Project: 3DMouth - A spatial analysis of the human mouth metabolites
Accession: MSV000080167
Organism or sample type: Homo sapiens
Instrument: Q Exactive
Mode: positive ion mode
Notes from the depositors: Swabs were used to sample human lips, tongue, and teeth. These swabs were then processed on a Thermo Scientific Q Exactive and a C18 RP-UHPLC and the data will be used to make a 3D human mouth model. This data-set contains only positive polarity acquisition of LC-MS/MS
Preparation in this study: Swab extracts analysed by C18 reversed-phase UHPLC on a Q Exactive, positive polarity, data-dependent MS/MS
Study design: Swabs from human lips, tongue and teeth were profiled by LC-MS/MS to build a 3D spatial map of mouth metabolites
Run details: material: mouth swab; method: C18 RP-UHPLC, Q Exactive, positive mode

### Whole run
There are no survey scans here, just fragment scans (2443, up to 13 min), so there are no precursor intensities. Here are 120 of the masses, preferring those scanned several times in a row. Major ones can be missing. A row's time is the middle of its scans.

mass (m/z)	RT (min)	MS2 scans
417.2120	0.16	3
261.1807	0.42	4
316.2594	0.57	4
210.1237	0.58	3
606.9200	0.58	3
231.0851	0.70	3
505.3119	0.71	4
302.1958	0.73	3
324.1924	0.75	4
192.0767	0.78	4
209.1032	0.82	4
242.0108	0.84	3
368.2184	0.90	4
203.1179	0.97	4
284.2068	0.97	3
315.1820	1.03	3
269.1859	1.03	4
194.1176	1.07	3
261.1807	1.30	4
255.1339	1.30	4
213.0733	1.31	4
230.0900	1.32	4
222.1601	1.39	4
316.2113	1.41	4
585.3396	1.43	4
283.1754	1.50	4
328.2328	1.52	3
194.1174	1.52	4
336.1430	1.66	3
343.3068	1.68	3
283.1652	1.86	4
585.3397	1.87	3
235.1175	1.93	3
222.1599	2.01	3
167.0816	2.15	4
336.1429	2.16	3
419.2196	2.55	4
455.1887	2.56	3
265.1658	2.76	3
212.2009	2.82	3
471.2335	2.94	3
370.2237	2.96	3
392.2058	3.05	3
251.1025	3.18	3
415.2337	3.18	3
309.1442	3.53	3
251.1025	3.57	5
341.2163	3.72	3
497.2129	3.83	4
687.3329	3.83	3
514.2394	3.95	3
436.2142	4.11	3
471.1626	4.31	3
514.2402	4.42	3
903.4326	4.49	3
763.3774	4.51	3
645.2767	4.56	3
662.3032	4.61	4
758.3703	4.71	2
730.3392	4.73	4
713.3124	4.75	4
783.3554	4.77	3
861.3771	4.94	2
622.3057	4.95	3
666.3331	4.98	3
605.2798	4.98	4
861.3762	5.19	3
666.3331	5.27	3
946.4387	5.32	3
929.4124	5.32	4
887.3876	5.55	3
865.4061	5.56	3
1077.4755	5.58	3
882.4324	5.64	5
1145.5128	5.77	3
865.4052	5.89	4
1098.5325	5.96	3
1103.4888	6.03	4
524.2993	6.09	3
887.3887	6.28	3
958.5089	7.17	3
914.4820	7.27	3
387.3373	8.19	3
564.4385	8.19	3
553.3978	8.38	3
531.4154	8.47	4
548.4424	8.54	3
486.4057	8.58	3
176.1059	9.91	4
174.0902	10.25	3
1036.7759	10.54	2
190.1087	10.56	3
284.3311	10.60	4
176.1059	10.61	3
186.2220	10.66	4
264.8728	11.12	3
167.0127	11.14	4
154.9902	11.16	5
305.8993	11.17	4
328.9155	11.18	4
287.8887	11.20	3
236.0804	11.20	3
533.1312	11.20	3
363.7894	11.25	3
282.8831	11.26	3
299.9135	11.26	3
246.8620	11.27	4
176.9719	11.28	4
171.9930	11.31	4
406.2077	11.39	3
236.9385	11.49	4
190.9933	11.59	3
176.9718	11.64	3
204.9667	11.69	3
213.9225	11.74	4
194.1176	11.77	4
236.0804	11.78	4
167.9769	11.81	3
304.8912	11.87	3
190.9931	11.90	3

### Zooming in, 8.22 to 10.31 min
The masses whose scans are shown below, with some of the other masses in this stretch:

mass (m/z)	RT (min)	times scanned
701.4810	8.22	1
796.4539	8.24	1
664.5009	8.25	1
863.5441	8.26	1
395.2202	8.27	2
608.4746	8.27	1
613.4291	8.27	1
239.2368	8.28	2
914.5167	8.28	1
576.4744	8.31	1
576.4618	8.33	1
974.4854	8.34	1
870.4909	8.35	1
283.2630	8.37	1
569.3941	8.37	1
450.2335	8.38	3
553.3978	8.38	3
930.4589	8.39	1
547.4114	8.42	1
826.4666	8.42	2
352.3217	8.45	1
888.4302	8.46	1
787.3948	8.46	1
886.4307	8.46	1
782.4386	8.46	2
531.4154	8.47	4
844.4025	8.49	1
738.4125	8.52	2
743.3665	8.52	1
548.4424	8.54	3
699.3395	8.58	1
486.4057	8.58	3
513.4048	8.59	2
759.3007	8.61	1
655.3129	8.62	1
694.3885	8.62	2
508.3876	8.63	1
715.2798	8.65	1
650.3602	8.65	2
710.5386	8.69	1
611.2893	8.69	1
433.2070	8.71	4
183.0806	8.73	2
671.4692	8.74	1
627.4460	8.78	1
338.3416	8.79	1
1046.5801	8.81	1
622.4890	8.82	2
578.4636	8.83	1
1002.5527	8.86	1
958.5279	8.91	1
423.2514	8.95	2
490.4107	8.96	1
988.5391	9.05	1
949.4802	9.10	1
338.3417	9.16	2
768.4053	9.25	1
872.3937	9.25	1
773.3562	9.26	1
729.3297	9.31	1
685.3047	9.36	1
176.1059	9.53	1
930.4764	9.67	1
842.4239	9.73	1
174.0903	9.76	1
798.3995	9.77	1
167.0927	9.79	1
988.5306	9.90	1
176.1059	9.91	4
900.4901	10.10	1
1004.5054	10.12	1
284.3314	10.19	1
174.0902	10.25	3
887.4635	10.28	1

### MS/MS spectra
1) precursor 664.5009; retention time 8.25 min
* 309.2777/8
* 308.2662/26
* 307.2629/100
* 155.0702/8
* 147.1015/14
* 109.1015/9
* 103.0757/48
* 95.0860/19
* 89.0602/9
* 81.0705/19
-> Ion formula probably C35H70NO10+.
Peaks: 81.0705 = C6H9+; 95.0860 = C7H11+; 103.0757 = C5H11O2+; 109.1015 = C8H13+; 147.1015 = C7H15O3+; 307.2629 = C20H35O2+; 309.2777 = C20H37O2+
Structure candidates for C35H66O10 [M+NH4]+, most likely first: CCCCCC=CCC=CCCCCCCCC(=O)OCCOCCOCCOCCOCCOCCOCCOCCOC (in silico) (14%); other (86%)

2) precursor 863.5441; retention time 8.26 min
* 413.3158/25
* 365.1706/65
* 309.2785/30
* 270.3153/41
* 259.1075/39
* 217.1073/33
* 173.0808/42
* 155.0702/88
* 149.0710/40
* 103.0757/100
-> Unknown.

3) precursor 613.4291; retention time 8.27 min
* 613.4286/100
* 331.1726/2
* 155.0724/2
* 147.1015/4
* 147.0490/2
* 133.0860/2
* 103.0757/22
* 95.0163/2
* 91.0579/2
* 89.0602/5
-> Ion C32H62NaO9+, likely [M+Na]+ of C32H62O9; structure open.
Peaks: 103.0757 = C5H11O2+; 147.1015 = C7H15O3+; 613.4286 = C32H62NaO9+ precursor

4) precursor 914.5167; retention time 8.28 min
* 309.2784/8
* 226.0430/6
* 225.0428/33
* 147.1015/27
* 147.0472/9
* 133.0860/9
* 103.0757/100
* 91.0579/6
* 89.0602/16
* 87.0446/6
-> Fragments with one fitting formula: 89.0602 C4H9O2+, 87.0446 C4H7O2+. Commonly read as 89.0602 (polyethylene glycol unit), though other structures fit.

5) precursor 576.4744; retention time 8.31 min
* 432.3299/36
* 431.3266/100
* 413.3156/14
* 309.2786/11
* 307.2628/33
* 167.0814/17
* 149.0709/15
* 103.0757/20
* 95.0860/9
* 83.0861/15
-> Fragments with one fitting formula: 95.0860 C7H11+, 83.0861 C6H11+.

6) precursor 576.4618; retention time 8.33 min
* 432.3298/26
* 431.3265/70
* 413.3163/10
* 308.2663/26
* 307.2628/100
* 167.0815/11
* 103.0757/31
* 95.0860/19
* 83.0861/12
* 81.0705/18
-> Fragments with one fitting formula: 95.0860 C7H11+, 83.0861 C6H11+, 81.0705 C6H9+.

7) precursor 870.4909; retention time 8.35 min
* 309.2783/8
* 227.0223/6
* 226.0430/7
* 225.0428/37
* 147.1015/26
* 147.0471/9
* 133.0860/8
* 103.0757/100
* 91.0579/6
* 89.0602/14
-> Fragments with one fitting formula: 89.0602 C4H9O2+.

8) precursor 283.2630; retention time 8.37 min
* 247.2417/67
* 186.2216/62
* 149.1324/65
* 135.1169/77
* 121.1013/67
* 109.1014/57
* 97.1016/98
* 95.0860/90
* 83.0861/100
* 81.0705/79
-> Ion formula C18H35O2+; adduct and structure open. A better scan would help confirm this.
Peaks: 81.0705 = C6H9+; 83.0861 = C6H11+; 95.0860 = C7H11+; 97.1016 = C7H13+; 109.1014 = C8H13+; 121.1013 = C9H13+; 135.1169 = C10H15+; 149.1324 = C11H17+; 247.2417 = C18H31+

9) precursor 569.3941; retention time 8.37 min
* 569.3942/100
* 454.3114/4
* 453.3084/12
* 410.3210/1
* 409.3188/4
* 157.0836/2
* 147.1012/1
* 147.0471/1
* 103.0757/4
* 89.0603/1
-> Ion formula probably C32H54N2NaO5+. Another ion of the same compound would help confirm this.
Peaks: 103.0757 = C5H11O2+; 147.1012 = C7H15O3+; 157.0836 = C6H14NaO3+; 409.3188 = C25H42N2NaO+; 453.3084 = C26H42N2NaO3+; 569.3942 = C32H54N2NaO5+ precursor

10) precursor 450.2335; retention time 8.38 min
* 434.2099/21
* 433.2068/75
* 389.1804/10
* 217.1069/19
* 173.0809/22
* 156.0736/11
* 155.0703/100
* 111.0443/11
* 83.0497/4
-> Likely 1,4,7,14,17,20-hexaoxacyclohexacosane-8,13,21,26-tetrone, O=C1CCCCC(=O)OCCOCCOC(=O)CCCCC(=O)OCCOCCO1 (C20H32O10, [M+NH4]+). Class: Carboxylic acids and derivatives.
Peaks: 83.0497 = C5H7O+; 111.0443 = C6H7O2+; 217.1069 = C10H17O5+; 389.1804 = C18H29O9+; 433.2068 = C20H33O10+
Structure candidates for C20H32O10 [M+NH4]+, most likely first: 1,4,7,14,17,20-hexaoxacyclohexacosane-8,13,21,26-tetrone, O=C1CCCCC(=O)OCCOCCOC(=O)CCCCC(=O)OCCOCCO1 (74%); other (26%)

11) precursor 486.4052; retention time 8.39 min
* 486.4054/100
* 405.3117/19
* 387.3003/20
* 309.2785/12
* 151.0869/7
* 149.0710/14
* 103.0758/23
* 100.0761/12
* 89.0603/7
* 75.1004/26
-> Fragments with one fitting formula: 89.0603 C4H9O2+. Commonly read as 89.0603 (polyethylene glycol unit), though other structures fit.

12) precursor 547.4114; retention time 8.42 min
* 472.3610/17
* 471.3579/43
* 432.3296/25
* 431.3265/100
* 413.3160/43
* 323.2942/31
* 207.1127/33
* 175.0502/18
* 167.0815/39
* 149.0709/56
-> Ion formula probably C32H55N2O5+.
Peaks: 149.0709 = C8H9N2O+; 167.0815 = C8H11N2O2+; 175.0502 = C9H7N2O2+; 207.1127 = C11H15N2O2+; 323.2942 = C21H39O2+; 413.3160 = C26H41N2O2+; 431.3265 = C26H43N2O3+; 471.3579 = C29H47N2O3+

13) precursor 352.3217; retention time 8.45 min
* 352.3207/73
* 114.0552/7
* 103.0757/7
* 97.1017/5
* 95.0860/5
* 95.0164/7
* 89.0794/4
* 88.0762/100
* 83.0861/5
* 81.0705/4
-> Tentatively 1-morpholin-4-yloctadec-9-en-1-one, CCCCCCCCC=CCCCCCCCC(=O)N1CCOCC1 or a related isomer (C22H41NO2, [M+H]+).
Peaks: 81.0705 = C6H9+; 83.0861 = C6H11+; 88.0762 = C4H10NO+; 95.0860 = C7H11+; 97.1017 = C7H13+; 103.0757 = C5H11O2+; 114.0552 = C5H8NO2+; 352.3207 = C22H42NO2+ precursor

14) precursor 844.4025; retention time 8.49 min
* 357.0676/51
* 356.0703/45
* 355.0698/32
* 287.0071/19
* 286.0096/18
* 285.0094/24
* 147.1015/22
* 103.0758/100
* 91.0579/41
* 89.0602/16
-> Fragments with one fitting formula: 89.0602 C4H9O2+. Commonly read as 89.0602 (polyethylene glycol unit), though other structures fit.

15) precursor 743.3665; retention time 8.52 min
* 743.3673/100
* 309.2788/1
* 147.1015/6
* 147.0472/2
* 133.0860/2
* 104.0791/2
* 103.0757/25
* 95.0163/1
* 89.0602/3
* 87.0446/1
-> Formula candidates: C37H59O13S+ 0.16. Fragments with one fitting formula: 89.0602 C4H9O2+.

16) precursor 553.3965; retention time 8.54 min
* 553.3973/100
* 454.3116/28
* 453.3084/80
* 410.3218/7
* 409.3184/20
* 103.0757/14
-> Ion C32H54N2NaO4+, likely [M+Na]+ of C32H54N2O4; structure open. Another ion of the same compound would help confirm this.
Peaks: 103.0757 = C5H11O2+; 409.3184 = C25H42N2NaO+; 453.3084 = C26H42N2NaO3+; 553.3973 = C32H54N2NaO4+ precursor

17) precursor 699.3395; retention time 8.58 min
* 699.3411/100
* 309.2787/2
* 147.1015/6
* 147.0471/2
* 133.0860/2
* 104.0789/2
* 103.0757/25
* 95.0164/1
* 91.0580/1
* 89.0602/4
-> Formula candidates: C40H51N4O3S2+ 0.18. Fragments with one fitting formula: 89.0602 C4H9O2+. Commonly read as 89.0602 (polyethylene glycol unit), though other structures fit.

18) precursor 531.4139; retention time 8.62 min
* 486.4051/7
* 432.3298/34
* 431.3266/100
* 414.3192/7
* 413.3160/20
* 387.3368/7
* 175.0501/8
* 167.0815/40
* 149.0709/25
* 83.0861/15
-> Ion C32H55N2O4+, likely [M+H]+ of C32H54N2O4; structure open.
Peaks: 83.0861 = C6H11+; 149.0709 = C8H9N2O+; 167.0815 = C8H11N2O2+; 175.0501 = C9H7N2O2+; 387.3368 = C25H43N2O+; 413.3160 = C26H41N2O2+; 431.3266 = C26H43N2O3+

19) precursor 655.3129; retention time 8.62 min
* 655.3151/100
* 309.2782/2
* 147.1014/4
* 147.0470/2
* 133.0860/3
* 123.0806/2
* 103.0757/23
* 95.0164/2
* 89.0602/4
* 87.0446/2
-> Fragments with one fitting formula: 89.0602 C4H9O2+, 87.0446 C4H7O2+. Commonly read as 89.0602 (polyethylene glycol unit), though other structures fit.

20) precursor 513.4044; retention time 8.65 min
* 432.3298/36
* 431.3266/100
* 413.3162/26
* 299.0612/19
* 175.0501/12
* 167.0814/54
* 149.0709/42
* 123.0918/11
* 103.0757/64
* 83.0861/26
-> Ion formula probably C32H53N2O3+.
Peaks: 83.0861 = C6H11+; 103.0757 = C5H11O2+; 123.0918 = C7H11N2+; 149.0709 = C8H9N2O+; 167.0814 = C8H11N2O2+; 175.0501 = C9H7N2O2+; 413.3162 = C26H41N2O2+; 431.3266 = C26H43N2O3+

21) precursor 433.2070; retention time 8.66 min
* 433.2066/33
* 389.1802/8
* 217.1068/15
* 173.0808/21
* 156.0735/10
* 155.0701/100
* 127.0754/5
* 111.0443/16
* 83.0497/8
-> Tentatively 1,4,7,14,17,20-hexaoxacyclohexacosane-8,13,21,26-tetrone, O=C1CCCCC(=O)OCCOCCOC(=O)CCCCC(=O)OCCOCCO1 (C20H32O10, [M+H]+). Class: Carboxylic acids and derivatives.
Peaks: 83.0497 = C5H7O+; 111.0443 = C6H7O2+; 127.0754 = C7H11O2+; 217.1068 = C10H17O5+; 389.1802 = C18H29O9+; 433.2066 = C20H33O10+ precursor
Structure candidates for C20H32O10 [M+H]+, most likely first: 1,4,7,14,17,20-hexaoxacyclohexacosane-8,13,21,26-tetrone, O=C1CCCCC(=O)OCCOCCOC(=O)CCCCC(=O)OCCOCCO1 (67%); other (33%)

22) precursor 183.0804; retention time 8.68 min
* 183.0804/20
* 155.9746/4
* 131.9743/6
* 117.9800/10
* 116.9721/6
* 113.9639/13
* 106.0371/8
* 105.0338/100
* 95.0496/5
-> Likely Benzophenone, O=C(c1ccccc1)c1ccccc1 (C13H10O, [M+H]+). Class: Benzene and substituted derivatives.
Peaks: 95.0496 = C6H7O+; 105.0338 = C7H5O+ benzoyl; 183.0804 = C13H11O+ precursor
Structure candidates for C13H10O [M+H]+, most likely first: Benzophenone, O=C(c1ccccc1)c1ccccc1 (78%); other (22%)

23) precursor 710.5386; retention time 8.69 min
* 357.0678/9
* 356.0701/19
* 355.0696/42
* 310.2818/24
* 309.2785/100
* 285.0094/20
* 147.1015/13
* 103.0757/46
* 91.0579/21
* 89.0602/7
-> Ion formula probably C37H76NO11+.
Peaks: 103.0757 = C5H11O2+; 147.1015 = C7H15O3+; 309.2785 = C20H37O2+
Structure candidates for C37H72O11 [M+NH4]+, most likely first: CCCCCCCCC=CCCCCCCCC(=O)OCCOCCOCCOCCOCCOCCOCCOCCOCCOC (in silico) (13%); other (87%)

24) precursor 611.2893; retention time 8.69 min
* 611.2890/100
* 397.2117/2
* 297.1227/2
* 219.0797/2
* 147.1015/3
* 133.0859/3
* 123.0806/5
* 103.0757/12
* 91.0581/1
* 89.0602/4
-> Fragments with one fitting formula: 89.0602 C4H9O2+. Commonly read as 89.0602 (polyethylene glycol unit), though other structures fit.

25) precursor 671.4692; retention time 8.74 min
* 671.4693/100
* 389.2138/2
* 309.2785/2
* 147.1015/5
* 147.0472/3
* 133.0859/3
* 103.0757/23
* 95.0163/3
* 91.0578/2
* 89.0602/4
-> Ion formula probably C35H68NaO10+.
Peaks: 103.0757 = C5H11O2+; 147.1015 = C7H15O3+; 389.2138 = C17H34NaO8+; 671.4693 = C35H68NaO10+ precursor
Structure candidates for C35H68O10 [M+Na]+, most likely first: CCCCCCCCC=CCCCCCCCC(=O)OCCOCCOCCOCCOCCOCCOCCOCCOC (in silico) (15%); other (85%)

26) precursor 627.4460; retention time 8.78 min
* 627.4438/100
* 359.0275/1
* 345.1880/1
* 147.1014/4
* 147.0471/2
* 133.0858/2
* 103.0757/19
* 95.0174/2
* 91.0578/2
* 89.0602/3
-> Ion formula probably C33H64NaO9+.
Peaks: 103.0757 = C5H11O2+; 147.1014 = C7H15O3+; 345.1880 = C15H30NaO7+; 627.4438 = C33H64NaO9+ precursor
Structure candidates for C33H64O9 [M+Na]+, most likely first: CCCCCCCCC=CCCCCCCCC(=O)OCCOCCOCCOCCOCCOCCOCCOC (in silico) (15%); other (85%)

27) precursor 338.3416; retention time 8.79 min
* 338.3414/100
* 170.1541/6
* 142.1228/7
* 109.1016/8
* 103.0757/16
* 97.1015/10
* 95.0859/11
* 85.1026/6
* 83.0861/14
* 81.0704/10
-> Ion C22H44NO+, likely [M+H]+ of C22H43NO; structure open.
Peaks: 81.0704 = C6H9+; 83.0861 = C6H11+; 85.1026 = C6H13+; 95.0859 = C7H11+; 97.1015 = C7H13+; 109.1016 = C8H13+; 142.1228 = C8H16NO+; 170.1541 = C10H20NO+; 338.3414 = C22H44NO+ precursor

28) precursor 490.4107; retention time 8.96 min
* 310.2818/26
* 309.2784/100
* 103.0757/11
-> Ion formula probably C27H56NO6+. Much of the strong signal is not assigned to this ion.

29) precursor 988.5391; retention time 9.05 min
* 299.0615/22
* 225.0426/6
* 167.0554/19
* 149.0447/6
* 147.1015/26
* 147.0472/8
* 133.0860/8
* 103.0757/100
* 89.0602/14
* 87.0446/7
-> Fragments with one fitting formula: 89.0602 C4H9O2+, 87.0446 C4H7O2+.

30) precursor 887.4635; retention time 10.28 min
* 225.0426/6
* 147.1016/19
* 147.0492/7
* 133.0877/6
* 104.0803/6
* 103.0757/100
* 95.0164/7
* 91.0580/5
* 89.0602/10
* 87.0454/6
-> Fragments with one fitting formula: 89.0602 C4H9O2+, 87.0454 C4H7O2+.

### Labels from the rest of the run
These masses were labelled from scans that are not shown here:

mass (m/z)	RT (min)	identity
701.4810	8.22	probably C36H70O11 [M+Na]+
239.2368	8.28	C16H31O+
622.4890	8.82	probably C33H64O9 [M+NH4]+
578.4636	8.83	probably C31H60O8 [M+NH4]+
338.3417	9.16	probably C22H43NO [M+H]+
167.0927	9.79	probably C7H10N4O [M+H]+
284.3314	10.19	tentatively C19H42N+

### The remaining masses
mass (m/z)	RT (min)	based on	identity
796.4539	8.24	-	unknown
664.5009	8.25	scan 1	tentatively C35H70NO10+
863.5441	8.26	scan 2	unknown
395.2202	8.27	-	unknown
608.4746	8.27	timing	probably [M+NH4]+ of the molecule that gives 613.4291 (C32H62O9)
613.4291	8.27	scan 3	probably C32H62O9 [M+Na]+
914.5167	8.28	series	likely a PEG-type polymer or detergent, one of a series 44.026 Da apart in neutral mass
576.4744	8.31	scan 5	unknown
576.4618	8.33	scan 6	unknown
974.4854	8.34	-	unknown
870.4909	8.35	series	likely a PEG-type polymer or detergent, one of a series 44.026 Da apart in neutral mass
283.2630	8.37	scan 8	probably C18H35O2+
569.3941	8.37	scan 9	tentatively C32H54N2NaO5+
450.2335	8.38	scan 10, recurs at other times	likely 1,4,7,14,17,20-hexaoxacyclohexacosane-8,13,21,26-tetrone, C20H32O10 [M+NH4]+, usually a lab contaminant (perhaps background, or a peak's tail)
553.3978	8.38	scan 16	probably C32H54N2O4 [M+Na]+
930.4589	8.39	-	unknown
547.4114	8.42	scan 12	tentatively C32H55N2O5+
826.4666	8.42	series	likely a PEG-type polymer or detergent, one of a series 44.026 Da apart in neutral mass
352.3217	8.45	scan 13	tentatively 1-morpholin-4-yloctadec-9-en-1-one or an isomer, C22H41NO2 [M+H]+, usually a lab contaminant
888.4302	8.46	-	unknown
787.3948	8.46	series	likely a PEG-type polymer or detergent, one of a series 44.026 Da apart in neutral mass
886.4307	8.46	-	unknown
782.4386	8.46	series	likely a PEG-type polymer or detergent, one of a series 44.026 Da apart in neutral mass
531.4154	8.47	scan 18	probably C32H54N2O4 [M+H]+
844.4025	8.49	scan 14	unknown
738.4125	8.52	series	likely a PEG-type polymer or detergent, one of a series 44.026 Da apart in neutral mass
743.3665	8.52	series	likely a PEG-type polymer or detergent, one of a series 44.026 Da apart in neutral mass
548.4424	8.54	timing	probably [M+NH4]+ of the molecule that gives 531.4154 (C32H54N2O4)
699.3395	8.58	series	likely a PEG-type polymer or detergent, one of a series 44.026 Da apart in neutral mass
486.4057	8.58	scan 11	unknown
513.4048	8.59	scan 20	tentatively C32H53N2O3+
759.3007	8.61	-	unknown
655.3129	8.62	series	likely a PEG-type polymer or detergent, one of a series 44.026 Da apart in neutral mass
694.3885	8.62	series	likely a PEG-type polymer or detergent, one of a series 44.026 Da apart in neutral mass
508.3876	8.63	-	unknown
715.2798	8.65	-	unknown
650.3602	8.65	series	likely a PEG-type polymer or detergent, one of a series 44.026 Da apart in neutral mass
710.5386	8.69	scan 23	tentatively C37H76NO11+
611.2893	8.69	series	likely a PEG-type polymer or detergent, one of a series 44.026 Da apart in neutral mass
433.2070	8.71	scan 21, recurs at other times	tentatively 1,4,7,14,17,20-hexaoxacyclohexacosane-8,13,21,26-tetrone, C20H32O10 [M+H]+, usually a lab contaminant (perhaps background, or a peak's tail)
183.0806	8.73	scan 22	likely Benzophenone, C13H10O [M+H]+, usually a lab contaminant
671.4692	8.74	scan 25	tentatively C35H68NaO10+
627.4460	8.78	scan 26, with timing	probably [M+Na]+ of the molecule that gives 622.4890 (C33H64O9)
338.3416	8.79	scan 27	probably C22H43NO [M+H]+
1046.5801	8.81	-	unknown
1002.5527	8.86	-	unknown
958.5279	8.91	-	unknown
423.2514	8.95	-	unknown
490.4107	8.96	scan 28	tentatively C27H56NO6+ (the spectrum may be mixed)
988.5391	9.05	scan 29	unknown
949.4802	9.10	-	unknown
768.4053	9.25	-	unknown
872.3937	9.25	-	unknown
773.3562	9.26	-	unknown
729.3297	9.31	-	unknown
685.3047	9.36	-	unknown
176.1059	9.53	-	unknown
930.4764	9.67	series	likely a PEG-type polymer or detergent, one of a series 44.026 Da apart in neutral mass
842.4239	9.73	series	likely a PEG-type polymer or detergent, one of a series 44.026 Da apart in neutral mass
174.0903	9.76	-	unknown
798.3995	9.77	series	likely a PEG-type polymer or detergent, one of a series 44.026 Da apart in neutral mass
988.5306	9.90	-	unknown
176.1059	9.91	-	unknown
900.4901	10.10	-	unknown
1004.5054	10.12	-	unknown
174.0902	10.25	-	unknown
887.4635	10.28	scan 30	unknown

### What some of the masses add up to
- At 8.27 min, 2 masses probably come from one molecule, C32H62O9: 613.4291 [M+Na]+ and 608.4746 [M+NH4]+.
- At 8.47 min, 2 masses probably come from one molecule, C32H54N2O4: 531.4154 [M+H]+ and 548.4424 [M+NH4]+.
- At 8.82 min, 2 masses probably come from one molecule, C33H64O9: 622.4890 [M+NH4]+ and 627.4460 [M+Na]+.